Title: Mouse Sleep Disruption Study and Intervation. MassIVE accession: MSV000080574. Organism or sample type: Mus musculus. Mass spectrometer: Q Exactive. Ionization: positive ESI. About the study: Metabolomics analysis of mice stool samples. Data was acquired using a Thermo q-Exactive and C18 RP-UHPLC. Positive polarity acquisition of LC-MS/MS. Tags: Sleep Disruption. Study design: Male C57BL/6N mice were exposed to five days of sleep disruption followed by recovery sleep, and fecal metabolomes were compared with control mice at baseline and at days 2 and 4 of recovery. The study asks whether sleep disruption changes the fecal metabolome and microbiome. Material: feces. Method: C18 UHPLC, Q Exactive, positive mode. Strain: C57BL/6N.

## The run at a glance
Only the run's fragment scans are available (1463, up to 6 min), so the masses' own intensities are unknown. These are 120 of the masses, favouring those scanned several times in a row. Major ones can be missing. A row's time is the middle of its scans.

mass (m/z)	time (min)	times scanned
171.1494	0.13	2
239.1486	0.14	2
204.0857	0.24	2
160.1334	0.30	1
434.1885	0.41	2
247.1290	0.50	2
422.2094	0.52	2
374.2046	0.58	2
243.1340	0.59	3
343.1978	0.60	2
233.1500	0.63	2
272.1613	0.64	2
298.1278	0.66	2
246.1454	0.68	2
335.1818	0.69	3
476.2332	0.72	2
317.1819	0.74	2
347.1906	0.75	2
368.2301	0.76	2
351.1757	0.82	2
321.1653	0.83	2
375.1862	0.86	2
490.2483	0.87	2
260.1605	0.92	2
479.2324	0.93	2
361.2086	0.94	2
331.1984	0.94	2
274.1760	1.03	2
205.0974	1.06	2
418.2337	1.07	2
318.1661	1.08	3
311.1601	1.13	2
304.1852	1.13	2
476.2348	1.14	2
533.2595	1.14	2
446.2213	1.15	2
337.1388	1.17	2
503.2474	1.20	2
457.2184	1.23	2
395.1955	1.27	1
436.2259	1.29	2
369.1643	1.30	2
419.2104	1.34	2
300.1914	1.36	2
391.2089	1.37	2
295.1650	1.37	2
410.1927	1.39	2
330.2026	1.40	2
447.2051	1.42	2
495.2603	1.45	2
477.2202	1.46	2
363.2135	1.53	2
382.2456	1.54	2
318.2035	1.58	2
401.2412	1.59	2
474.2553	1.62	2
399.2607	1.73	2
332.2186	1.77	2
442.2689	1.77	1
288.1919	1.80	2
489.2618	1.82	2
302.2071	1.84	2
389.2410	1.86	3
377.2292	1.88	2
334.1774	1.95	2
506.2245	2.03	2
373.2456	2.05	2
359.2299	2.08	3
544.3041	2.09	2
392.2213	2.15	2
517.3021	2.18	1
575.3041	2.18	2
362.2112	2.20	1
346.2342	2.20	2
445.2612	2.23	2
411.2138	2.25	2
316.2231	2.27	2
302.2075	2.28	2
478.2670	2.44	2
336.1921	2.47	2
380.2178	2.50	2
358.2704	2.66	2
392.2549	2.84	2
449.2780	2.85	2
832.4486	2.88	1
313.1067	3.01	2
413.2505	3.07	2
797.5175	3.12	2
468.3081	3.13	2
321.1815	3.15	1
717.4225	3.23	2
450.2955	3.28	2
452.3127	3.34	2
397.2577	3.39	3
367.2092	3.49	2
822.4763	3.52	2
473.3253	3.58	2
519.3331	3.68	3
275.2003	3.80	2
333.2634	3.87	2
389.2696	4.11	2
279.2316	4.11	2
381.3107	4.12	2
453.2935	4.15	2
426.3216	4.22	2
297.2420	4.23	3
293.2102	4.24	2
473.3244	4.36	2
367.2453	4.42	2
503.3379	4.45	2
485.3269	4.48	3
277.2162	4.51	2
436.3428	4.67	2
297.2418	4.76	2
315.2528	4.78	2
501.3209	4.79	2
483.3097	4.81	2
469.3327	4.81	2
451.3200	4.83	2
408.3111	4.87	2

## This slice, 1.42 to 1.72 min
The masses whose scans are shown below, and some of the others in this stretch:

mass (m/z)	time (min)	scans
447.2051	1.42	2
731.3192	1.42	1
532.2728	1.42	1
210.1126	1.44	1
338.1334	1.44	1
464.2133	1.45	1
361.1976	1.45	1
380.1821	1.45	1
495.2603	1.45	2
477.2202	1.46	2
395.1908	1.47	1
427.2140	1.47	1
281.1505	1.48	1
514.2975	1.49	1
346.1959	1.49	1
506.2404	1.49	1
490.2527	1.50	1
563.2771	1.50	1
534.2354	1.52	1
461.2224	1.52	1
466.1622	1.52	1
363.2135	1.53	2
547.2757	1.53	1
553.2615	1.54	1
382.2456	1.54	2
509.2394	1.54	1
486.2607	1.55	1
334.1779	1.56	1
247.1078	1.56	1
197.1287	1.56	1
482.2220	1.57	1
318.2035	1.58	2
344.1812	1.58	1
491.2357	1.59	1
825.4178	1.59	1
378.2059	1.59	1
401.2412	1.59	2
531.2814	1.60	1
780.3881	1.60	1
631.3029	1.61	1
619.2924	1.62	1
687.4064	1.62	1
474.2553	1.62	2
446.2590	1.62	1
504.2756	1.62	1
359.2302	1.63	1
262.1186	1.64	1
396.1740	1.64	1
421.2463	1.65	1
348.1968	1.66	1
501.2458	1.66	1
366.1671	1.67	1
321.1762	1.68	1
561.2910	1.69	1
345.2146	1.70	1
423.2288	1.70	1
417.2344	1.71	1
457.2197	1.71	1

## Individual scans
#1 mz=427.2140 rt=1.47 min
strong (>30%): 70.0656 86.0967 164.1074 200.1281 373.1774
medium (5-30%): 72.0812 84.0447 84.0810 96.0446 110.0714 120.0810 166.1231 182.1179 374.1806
Fragments with one fitting formula: 166.1231 C10H16NO+, 164.1074 C10H14NO+, 96.0446 C5H6NO+, 86.0967 C5H12N+, 84.0810 C5H10N+, 84.0447 C4H6NO+, 72.0812 C4H10N+, 70.0656 C4H8N+. Commonly read as 86.0967 (leucine or isoleucine immonium), 84.0810 (lysine or pipecolate immonium), 70.0656 (proline immonium), though other structures fit.

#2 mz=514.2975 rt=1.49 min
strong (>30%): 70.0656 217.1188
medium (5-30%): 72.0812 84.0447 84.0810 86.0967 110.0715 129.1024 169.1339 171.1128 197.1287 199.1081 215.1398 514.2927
Fragments with one fitting formula: 169.1339 C9H17N2O+, 86.0967 C5H12N+, 84.0810 C5H10N+, 84.0447 C4H6NO+, 72.0812 C4H10N+, 70.0656 C4H8N+. Commonly read as 86.0967 (leucine or isoleucine immonium), 84.0810 (lysine or pipecolate immonium), 70.0656 (proline immonium), though other structures fit.

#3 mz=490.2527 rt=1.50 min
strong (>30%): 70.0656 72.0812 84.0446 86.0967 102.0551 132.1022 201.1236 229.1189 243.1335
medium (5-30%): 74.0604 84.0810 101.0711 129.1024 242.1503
Ion formula probably C20H36N5O9+. (p = 0.61).
Fragment ions:
  243.1335 C11H19N2O4+
  242.1503 C11H20N3O3+
  229.1189 C10H17N2O4+
  201.1236 C9H17N2O3+
  132.1022 C6H14NO2+
  102.0551 C4H8NO2+
  101.0711 C4H9N2O+
  86.0967 C5H12N+
  84.0810 C5H10N+
  84.0446 C4H6NO+
  74.0604 C3H8NO+
  72.0812 C4H10N+
  70.0656 C4H8N+

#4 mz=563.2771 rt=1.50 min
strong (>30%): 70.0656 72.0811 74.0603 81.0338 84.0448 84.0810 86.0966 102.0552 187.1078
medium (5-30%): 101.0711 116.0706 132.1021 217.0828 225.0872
Fragments with one fitting formula: 116.0706 C5H10NO2+, 102.0552 C4H8NO2+, 101.0711 C4H9N2O+, 86.0966 C5H12N+, 84.0810 C5H10N+, 84.0448 C4H6NO+, 81.0338 C5H5O+, 74.0603 C3H8NO+, 72.0811 C4H10N+, 70.0656 C4H8N+. Commonly read as 86.0966 (leucine or isoleucine immonium), 84.0810 (lysine or pipecolate immonium), 84.0448 (glutamate or glutamine fragment), though other structures fit.

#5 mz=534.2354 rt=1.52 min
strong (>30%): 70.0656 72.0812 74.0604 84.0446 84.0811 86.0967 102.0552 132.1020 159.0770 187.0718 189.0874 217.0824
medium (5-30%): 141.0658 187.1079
Fragments with one fitting formula: 141.0658 C6H9N2O2+, 102.0552 C4H8NO2+, 86.0967 C5H12N+, 84.0811 C5H10N+, 84.0446 C4H6NO+, 74.0604 C3H8NO+, 72.0812 C4H10N+, 70.0656 C4H8N+. Commonly read as 86.0967 (leucine or isoleucine immonium), 84.0811 (lysine or pipecolate immonium), 84.0446 (glutamate or glutamine fragment), though other structures fit.

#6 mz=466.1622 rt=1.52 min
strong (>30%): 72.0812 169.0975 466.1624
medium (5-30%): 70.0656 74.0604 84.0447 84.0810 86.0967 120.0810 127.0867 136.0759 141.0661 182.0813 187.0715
Fragments with one fitting formula: 169.0975 C8H13N2O2+, 141.0661 C6H9N2O2+, 136.0759 C8H10NO+, 86.0967 C5H12N+, 84.0810 C5H10N+, 84.0447 C4H6NO+, 74.0604 C3H8NO+, 72.0812 C4H10N+, 70.0656 C4H8N+. Commonly read as 136.0759 (tyrosine immonium), 86.0967 (leucine or isoleucine immonium), 70.0656 (proline immonium), though other structures fit.

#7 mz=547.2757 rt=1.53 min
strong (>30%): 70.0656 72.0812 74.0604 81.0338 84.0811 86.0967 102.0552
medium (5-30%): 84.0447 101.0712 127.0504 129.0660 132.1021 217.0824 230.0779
Fragments with one fitting formula: 129.0660 C5H9N2O2+, 127.0504 C5H7N2O2+, 102.0552 C4H8NO2+, 101.0712 C4H9N2O+, 86.0967 C5H12N+, 84.0811 C5H10N+, 84.0447 C4H6NO+, 81.0338 C5H5O+, 74.0604 C3H8NO+, 72.0812 C4H10N+, 70.0656 C4H8N+. Commonly read as 86.0967 (leucine or isoleucine immonium), 84.0811 (lysine or pipecolate immonium), 84.0447 (glutamate or glutamine fragment), though other structures fit.

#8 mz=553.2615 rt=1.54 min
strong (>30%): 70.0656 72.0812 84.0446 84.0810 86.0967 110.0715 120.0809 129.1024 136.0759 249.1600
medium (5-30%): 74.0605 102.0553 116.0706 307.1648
Ion formula probably C22H38N6NaO9+. This ion alone may not settle the call. (p = 0.68).
Fragment ions:
  249.1600 C14H21N2O2+
  136.0759 C8H10NO+
  116.0706 C5H10NO2+
  110.0715 C5H8N3+
  102.0553 C4H8NO2+
  86.0967 C5H12N+
  84.0810 C5H10N+
  84.0446 C4H6NO+
  74.0605 C3H8NO+
  72.0812 C4H10N+
  70.0656 C4H8N+

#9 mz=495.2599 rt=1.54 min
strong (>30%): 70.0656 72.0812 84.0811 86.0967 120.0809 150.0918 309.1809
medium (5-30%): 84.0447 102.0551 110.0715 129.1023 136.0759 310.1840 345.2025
Fragments with one fitting formula: 150.0918 C9H12NO+, 136.0759 C8H10NO+, 102.0551 C4H8NO2+, 86.0967 C5H12N+, 84.0811 C5H10N+, 84.0447 C4H6NO+, 72.0812 C4H10N+, 70.0656 C4H8N+. Commonly read as 136.0759 (tyrosine immonium), 86.0967 (leucine or isoleucine immonium), 84.0811 (lysine or pipecolate immonium), though other structures fit. Ranked ion formulas (unconfirmed): C27H35N4O5+ 0.11.

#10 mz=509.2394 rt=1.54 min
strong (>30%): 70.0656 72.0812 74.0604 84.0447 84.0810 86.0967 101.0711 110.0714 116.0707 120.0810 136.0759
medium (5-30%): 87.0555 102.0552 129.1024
Fragments with one fitting formula: 136.0759 C8H10NO+, 116.0707 C5H10NO2+, 102.0552 C4H8NO2+, 101.0711 C4H9N2O+, 87.0555 C3H7N2O+, 86.0967 C5H12N+, 84.0810 C5H10N+, 84.0447 C4H6NO+, 74.0604 C3H8NO+, 72.0812 C4H10N+, 70.0656 C4H8N+. Commonly read as 136.0759 (tyrosine immonium), 86.0967 (leucine or isoleucine immonium), 84.0810 (lysine or pipecolate immonium), though other structures fit.

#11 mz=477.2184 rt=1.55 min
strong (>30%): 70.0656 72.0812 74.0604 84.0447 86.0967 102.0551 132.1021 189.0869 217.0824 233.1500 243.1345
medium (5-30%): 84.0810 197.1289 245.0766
Ion C19H33N4O10+, likely [M+H]+ of C19H32N4O10; structure open. A better scan would help confirm this. (p = 0.71).
Fragment ions:
  245.0766 C9H13N2O6+
  243.1345 C11H19N2O4+
  233.1500 C10H21N2O4+
  217.0824 C8H13N2O5+
  197.1289 C10H17N2O2+
  189.0869 C7H13N2O4+
  132.1021 C6H14NO2+
  102.0551 C4H8NO2+
  86.0967 C5H12N+
  84.0810 C5H10N+
  84.0447 C4H6NO+
  74.0604 C3H8NO+
  72.0812 C4H10N+
  70.0656 C4H8N+

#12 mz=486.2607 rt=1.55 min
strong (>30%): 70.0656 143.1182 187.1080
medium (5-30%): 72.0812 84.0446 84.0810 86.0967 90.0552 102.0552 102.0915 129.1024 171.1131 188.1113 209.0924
Fragments with one fitting formula: 143.1182 C7H15N2O+, 102.0552 C4H8NO2+, 90.0552 C3H8NO2+, 86.0967 C5H12N+, 84.0810 C5H10N+, 84.0446 C4H6NO+, 72.0812 C4H10N+, 70.0656 C4H8N+. Commonly read as 86.0967 (leucine or isoleucine immonium), 84.0810 (lysine or pipecolate immonium), 70.0656 (proline immonium), though other structures fit. Ranked ion formulas (unconfirmed): C26H36N3O6+ 0.15.

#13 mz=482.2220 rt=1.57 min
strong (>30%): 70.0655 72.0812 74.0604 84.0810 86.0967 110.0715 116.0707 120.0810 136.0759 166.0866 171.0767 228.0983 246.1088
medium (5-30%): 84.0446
Ion C19H33N5NaO8+, likely [M+Na]+ of C19H33N5O8; structure open. This ion alone may not settle the call. (p = 0.73).
Fragment ions:
  246.1088 C9H16N3O5+
  228.0983 C9H14N3O4+
  171.0767 C7H11N2O3+
  166.0866 C9H12NO2+
  136.0759 C8H10NO+
  116.0707 C5H10NO2+
  110.0715 C5H8N3+
  86.0967 C5H12N+
  84.0810 C5H10N+
  84.0446 C4H6NO+
  74.0604 C3H8NO+
  72.0812 C4H10N+
  70.0655 C4H8N+

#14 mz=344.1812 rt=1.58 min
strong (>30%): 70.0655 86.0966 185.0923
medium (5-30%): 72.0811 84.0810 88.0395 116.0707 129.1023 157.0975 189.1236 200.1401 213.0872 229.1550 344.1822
Tentatively Asp-Pro-Ile, CCC(C)C(NC(=O)C1CCCN1C(=O)C(N)CC(=O)O)C(=O)O or a related isomer (C15H25N3O6, [M+H]+). (p = 0.52).
Ranked candidates for C15H25N3O6 [M+H]+:
  Asp-Pro-Ile, CCC(C)C(NC(=O)C1CCCN1C(=O)C(N)CC(=O)O)C(=O)O (0.24)
  Asp-Pro-Leu, CC(C)CC(NC(=O)C1CCCN1C(=O)C(N)CC(=O)O)C(=O)O (0.16)
  something else (0.60)
Fragment ions:
  344.1822 C15H26N3O6+ precursor
  229.1550 C11H21N2O3+
  213.0872 C9H13N2O4+
  200.1401 C9H18N3O2+
  189.1236 C8H17N2O3+
  185.0923 C8H13N2O3+
  157.0975 C7H13N2O2+
  116.0707 C5H10NO2+
  88.0395 C3H6NO2+
  86.0966 C5H12N+
  84.0810 C5H10N+
  72.0811 C4H10N+
  70.0655 C4H8N+

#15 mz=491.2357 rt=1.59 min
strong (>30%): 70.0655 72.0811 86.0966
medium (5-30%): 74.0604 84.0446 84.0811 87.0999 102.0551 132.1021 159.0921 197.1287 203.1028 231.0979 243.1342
Fragments with one fitting formula: 159.0921 C10H11N2+, 102.0551 C4H8NO2+, 86.0966 C5H12N+, 84.0811 C5H10N+, 84.0446 C4H6NO+, 74.0604 C3H8NO+, 72.0811 C4H10N+, 70.0655 C4H8N+. Commonly read as 159.0921 (tryptophan immonium), 86.0966 (leucine or isoleucine immonium), 84.0446 (glutamate or glutamine fragment), though other structures fit. Ranked ion formulas (unconfirmed): C20H35N4O10+ 0.11.

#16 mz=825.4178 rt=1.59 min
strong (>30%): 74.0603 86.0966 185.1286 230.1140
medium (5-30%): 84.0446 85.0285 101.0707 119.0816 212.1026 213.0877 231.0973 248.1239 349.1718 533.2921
Fragments with one fitting formula: 119.0816 C4H11N2O2+, 101.0707 C4H9N2O+, 86.0966 C5H12N+, 85.0285 C4H5O2+, 84.0446 C4H6NO+, 74.0603 C3H8NO+. Commonly read as 86.0966 (leucine or isoleucine immonium), 84.0446 (glutamate or glutamine fragment), though other structures fit.

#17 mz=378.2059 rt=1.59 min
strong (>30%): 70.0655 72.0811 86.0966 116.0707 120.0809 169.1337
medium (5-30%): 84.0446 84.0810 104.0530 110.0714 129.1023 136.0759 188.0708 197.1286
Fragments with one fitting formula: 116.0707 C5H10NO2+, 86.0966 C5H12N+, 84.0810 C5H10N+, 84.0446 C4H6NO+, 72.0811 C4H10N+, 70.0655 C4H8N+. Commonly read as 86.0966 (leucine or isoleucine immonium), 84.0810 (lysine or pipecolate immonium), 70.0655 (proline immonium), though other structures fit. Ranked ion formulas (unconfirmed): C16H32N3O5S+ 0.24.

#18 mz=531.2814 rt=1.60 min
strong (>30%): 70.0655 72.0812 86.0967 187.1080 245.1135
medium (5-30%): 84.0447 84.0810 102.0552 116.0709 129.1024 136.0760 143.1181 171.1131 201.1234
Fragments with one fitting formula: 136.0760 C8H10NO+, 116.0709 C5H10NO2+, 102.0552 C4H8NO2+, 86.0967 C5H12N+, 84.0810 C5H10N+, 84.0447 C4H6NO+, 72.0812 C4H10N+, 70.0655 C4H8N+. Commonly read as 86.0967 (leucine or isoleucine immonium), 84.0810 (lysine or pipecolate immonium), 70.0655 (proline immonium), though other structures fit. Ranked ion formulas (unconfirmed): C27H39N4O7+ 0.09.

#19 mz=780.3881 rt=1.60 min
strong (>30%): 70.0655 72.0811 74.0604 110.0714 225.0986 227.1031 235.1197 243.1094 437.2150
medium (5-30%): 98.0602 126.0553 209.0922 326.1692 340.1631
Ion formula probably C34H54N9O12+. (p = 0.69).
Ranked candidates for C34H53N9O12 [M+H]+:
  CC(=O)NC(C(=O)NC(C(=O)NC(C(=O)N1CCCC1C(=O)N1CCCC1C(=O)NC(Cc1cnc[nH]1)C(=O)NC(CO)C(=O)O)C(C)C)C(C)O)C(C)O (in silico) (0.16)
  something else (0.84)
Fragment ions:
  235.1197 C11H15N4O2+
  225.0986 C9H13N4O3+
  209.0922 C10H13N2O3+
  126.0553 C6H8NO2+
  110.0714 C5H8N3+
  98.0602 C5H8NO+
  74.0604 C3H8NO+
  72.0811 C4H10N+
  70.0655 C4H8N+

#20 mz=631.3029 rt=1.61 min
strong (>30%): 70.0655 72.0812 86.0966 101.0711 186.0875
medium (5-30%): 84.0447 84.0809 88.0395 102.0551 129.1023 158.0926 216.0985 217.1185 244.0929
Fragments with one fitting formula: 102.0551 C4H8NO2+, 101.0711 C4H9N2O+, 88.0395 C3H6NO2+, 86.0966 C5H12N+, 84.0809 C5H10N+, 84.0447 C4H6NO+, 72.0812 C4H10N+, 70.0655 C4H8N+. Commonly read as 86.0966 (leucine or isoleucine immonium), 84.0809 (lysine or pipecolate immonium), 84.0447 (glutamate or glutamine fragment), though other structures fit. Ranked ion formulas (unconfirmed): C24H47N4O15+ 0.25.

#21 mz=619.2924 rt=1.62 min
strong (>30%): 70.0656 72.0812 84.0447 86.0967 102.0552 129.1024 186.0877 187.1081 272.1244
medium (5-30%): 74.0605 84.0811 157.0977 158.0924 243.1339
Fragments with one fitting formula: 158.0924 C6H12N3O2+, 102.0552 C4H8NO2+, 86.0967 C5H12N+, 84.0811 C5H10N+, 84.0447 C4H6NO+, 74.0605 C3H8NO+, 72.0812 C4H10N+, 70.0656 C4H8N+. Commonly read as 86.0967 (leucine or isoleucine immonium), 84.0811 (lysine or pipecolate immonium), 84.0447 (glutamate or glutamine fragment), though other structures fit.

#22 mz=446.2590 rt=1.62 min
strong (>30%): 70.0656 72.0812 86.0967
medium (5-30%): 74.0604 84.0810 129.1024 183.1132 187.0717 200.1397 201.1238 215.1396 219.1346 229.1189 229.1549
Ion formula probably C19H36N5O7+. A better scan would help confirm this. (p = 0.74).
Fragment ions:
  229.1549 C11H21N2O3+
  229.1189 C10H17N2O4+
  219.1346 C9H19N2O4+
  215.1396 C10H19N2O3+
  201.1238 C9H17N2O3+
  200.1397 C9H18N3O2+
  187.0717 C7H11N2O4+
  183.1132 C9H15N2O2+
  86.0967 C5H12N+
  84.0810 C5H10N+
  74.0604 C3H8NO+
  72.0812 C4H10N+
  70.0656 C4H8N+

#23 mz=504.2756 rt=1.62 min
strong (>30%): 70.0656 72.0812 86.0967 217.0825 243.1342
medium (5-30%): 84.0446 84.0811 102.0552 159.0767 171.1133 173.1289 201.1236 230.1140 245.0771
Fragments with one fitting formula: 159.0767 C6H11N2O3+, 102.0552 C4H8NO2+, 86.0967 C5H12N+, 84.0811 C5H10N+, 84.0446 C4H6NO+, 72.0812 C4H10N+, 70.0656 C4H8N+. Commonly read as 86.0967 (leucine or isoleucine immonium), 84.0811 (lysine or pipecolate immonium), 84.0446 (glutamate or glutamine fragment), though other structures fit.

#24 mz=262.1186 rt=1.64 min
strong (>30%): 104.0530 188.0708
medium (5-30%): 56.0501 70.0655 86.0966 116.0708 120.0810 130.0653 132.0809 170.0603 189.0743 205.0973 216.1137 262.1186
Tentatively Glycyl-tryptophan, NCC(=O)NC(Cc1c[nH]c2ccccc12)C(=O)O or a related isomer (C13H15N3O3, [M+H]+). (p = 0.69).
Fragment ions:
  262.1186 C13H16N3O3+ precursor
  216.1137 C12H14N3O+
  205.0973 C11H13N2O2+
  188.0708 C11H10NO2+
  170.0603 C11H8NO+
  132.0809 C9H10N+
  130.0653 C9H8N+
  116.0708 C5H10NO2+
  86.0966 C5H12N+
  70.0655 C4H8N+
  56.0501 C3H6N+

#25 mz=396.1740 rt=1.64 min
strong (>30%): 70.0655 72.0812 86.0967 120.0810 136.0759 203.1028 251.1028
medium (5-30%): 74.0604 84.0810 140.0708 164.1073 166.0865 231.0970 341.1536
Tentatively Asp-Tyr-Val, CC(C)C(NC(=O)C(Cc1ccc(O)cc1)NC(=O)C(N)CC(=O)O)C(=O)O or a related isomer (C18H25N3O7, [M+H]+). (p = 0.52).
Ranked candidates for C18H25N3O7 [M+H]+:
  Asp-Tyr-Val, CC(C)C(NC(=O)C(Cc1ccc(O)cc1)NC(=O)C(N)CC(=O)O)C(=O)O (0.39)
  something else (0.61)
Fragment ions:
  251.1028 C12H15N2O4+
  231.0970 C9H15N2O5+
  203.1028 C8H15N2O4+
  166.0865 C9H12NO2+
  164.1073 C10H14NO+
  140.0708 C7H10NO2+
  136.0759 C8H10NO+
  86.0967 C5H12N+
  84.0810 C5H10N+
  74.0604 C3H8NO+
  72.0812 C4H10N+
  70.0655 C4H8N+

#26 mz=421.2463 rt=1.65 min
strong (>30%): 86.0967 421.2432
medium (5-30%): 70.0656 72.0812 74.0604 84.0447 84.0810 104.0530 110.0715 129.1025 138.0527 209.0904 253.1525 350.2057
Ion formula probably C21H33N4O5+. This ion alone may not settle the call. (p = 0.55).
Fragment ions:
  421.2432 C21H33N4O5+ precursor
  110.0715 C5H8N3+
  86.0967 C5H12N+
  84.0810 C5H10N+
  84.0447 C4H6NO+
  74.0604 C3H8NO+
  72.0812 C4H10N+
  70.0656 C4H8N+

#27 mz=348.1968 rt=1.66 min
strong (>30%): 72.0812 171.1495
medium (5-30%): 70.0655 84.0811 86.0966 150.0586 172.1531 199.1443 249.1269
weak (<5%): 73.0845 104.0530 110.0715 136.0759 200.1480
Tentatively Val-Val-Met, CSCCC(NC(=O)C(NC(=O)C(N)C(C)C)C(C)C)C(=O)O or a related isomer (C15H29N3O4S, [M+H]+). (p = 0.55).
Fragment ions:
  249.1269 C10H21N2O3S+
  199.1443 C10H19N2O2+
  171.1495 C9H19N2O+
  150.0586 C5H12NO2S+
  86.0966 C5H12N+
  84.0811 C5H10N+
  72.0812 C4H10N+
  70.0655 C4H8N+

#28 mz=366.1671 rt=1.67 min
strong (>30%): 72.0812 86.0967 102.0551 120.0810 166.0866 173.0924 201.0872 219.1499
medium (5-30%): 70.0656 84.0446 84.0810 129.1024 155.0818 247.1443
Tentatively Glu-Ala-Phe, CC(NC(=O)C(N)CCC(=O)O)C(=O)NC(Cc1ccccc1)C(=O)O or a related isomer (C17H23N3O6, [M+H]+). (p = 0.53).
Ranked candidates for C17H23N3O6 [M+H]+:
  Glu-Ala-Phe, CC(NC(=O)C(N)CCC(=O)O)C(=O)NC(Cc1ccccc1)C(=O)O (0.42)
  something else (0.58)
Fragment ions:
  247.1443 C14H19N2O2+
  219.1499 C13H19N2O+
  201.0872 C8H13N2O4+
  173.0924 C7H13N2O3+
  166.0866 C9H12NO2+
  155.0818 C7H11N2O2+
  102.0551 C4H8NO2+
  86.0967 C5H12N+
  84.0810 C5H10N+
  84.0446 C4H6NO+
  72.0812 C4H10N+
  70.0656 C4H8N+

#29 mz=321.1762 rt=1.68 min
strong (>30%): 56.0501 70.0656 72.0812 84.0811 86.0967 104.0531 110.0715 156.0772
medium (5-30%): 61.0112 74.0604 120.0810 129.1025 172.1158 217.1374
Fragments with one fitting formula: 86.0967 C5H12N+, 84.0811 C5H10N+, 74.0604 C3H8NO+, 72.0812 C4H10N+, 70.0656 C4H8N+, 56.0501 C3H6N+. Commonly read as 86.0967 (leucine or isoleucine immonium), 84.0811 (lysine or pipecolate immonium), 70.0656 (proline immonium), though other structures fit.

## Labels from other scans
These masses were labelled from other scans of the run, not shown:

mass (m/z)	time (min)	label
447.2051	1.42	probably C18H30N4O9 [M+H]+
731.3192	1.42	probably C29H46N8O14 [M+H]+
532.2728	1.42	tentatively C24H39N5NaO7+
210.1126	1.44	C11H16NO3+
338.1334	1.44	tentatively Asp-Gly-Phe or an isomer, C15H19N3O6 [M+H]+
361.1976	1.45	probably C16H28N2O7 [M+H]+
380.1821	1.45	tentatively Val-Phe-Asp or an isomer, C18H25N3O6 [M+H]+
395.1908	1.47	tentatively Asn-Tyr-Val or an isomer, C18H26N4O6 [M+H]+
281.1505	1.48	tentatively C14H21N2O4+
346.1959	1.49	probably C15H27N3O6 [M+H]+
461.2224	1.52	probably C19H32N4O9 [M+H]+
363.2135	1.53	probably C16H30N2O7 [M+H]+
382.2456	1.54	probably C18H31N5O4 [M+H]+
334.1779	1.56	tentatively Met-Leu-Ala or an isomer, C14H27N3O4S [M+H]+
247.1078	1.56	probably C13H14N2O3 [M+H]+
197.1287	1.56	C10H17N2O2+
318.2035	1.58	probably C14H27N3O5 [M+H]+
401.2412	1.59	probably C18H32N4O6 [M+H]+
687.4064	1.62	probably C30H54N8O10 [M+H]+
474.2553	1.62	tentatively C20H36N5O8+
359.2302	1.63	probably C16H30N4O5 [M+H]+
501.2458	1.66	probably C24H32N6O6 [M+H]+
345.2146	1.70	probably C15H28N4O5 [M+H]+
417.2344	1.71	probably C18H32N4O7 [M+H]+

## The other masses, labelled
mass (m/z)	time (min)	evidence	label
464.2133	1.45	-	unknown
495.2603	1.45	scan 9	unknown
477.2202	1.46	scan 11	probably C19H32N4O10 [M+H]+
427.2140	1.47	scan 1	unknown
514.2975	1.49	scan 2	unknown
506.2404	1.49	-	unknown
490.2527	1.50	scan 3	tentatively C20H36N5O9+
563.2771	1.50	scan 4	unknown
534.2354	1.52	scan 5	unknown
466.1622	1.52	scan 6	unknown
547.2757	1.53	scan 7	unknown
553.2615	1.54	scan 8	tentatively C22H38N6NaO9+
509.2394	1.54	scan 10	unknown
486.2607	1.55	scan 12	unknown
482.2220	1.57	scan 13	probably C19H33N5O8 [M+Na]+
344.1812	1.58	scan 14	tentatively Asp-Pro-Ile or an isomer, C15H25N3O6 [M+H]+
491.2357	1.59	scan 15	unknown
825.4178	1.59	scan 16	unknown
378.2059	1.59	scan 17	unknown
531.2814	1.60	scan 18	unknown
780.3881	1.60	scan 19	tentatively C34H54N9O12+
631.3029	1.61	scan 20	unknown
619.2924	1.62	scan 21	unknown
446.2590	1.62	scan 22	tentatively C19H36N5O7+
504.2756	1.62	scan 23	unknown
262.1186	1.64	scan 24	tentatively Glycyl-tryptophan or an isomer, C13H15N3O3 [M+H]+
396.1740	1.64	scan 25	tentatively Asp-Tyr-Val or an isomer, C18H25N3O7 [M+H]+
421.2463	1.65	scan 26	tentatively C21H33N4O5+
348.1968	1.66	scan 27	tentatively Val-Val-Met or an isomer, C15H29N3O4S [M+H]+
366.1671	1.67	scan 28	tentatively Glu-Ala-Phe or an isomer, C17H23N3O6 [M+H]+
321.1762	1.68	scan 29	unknown
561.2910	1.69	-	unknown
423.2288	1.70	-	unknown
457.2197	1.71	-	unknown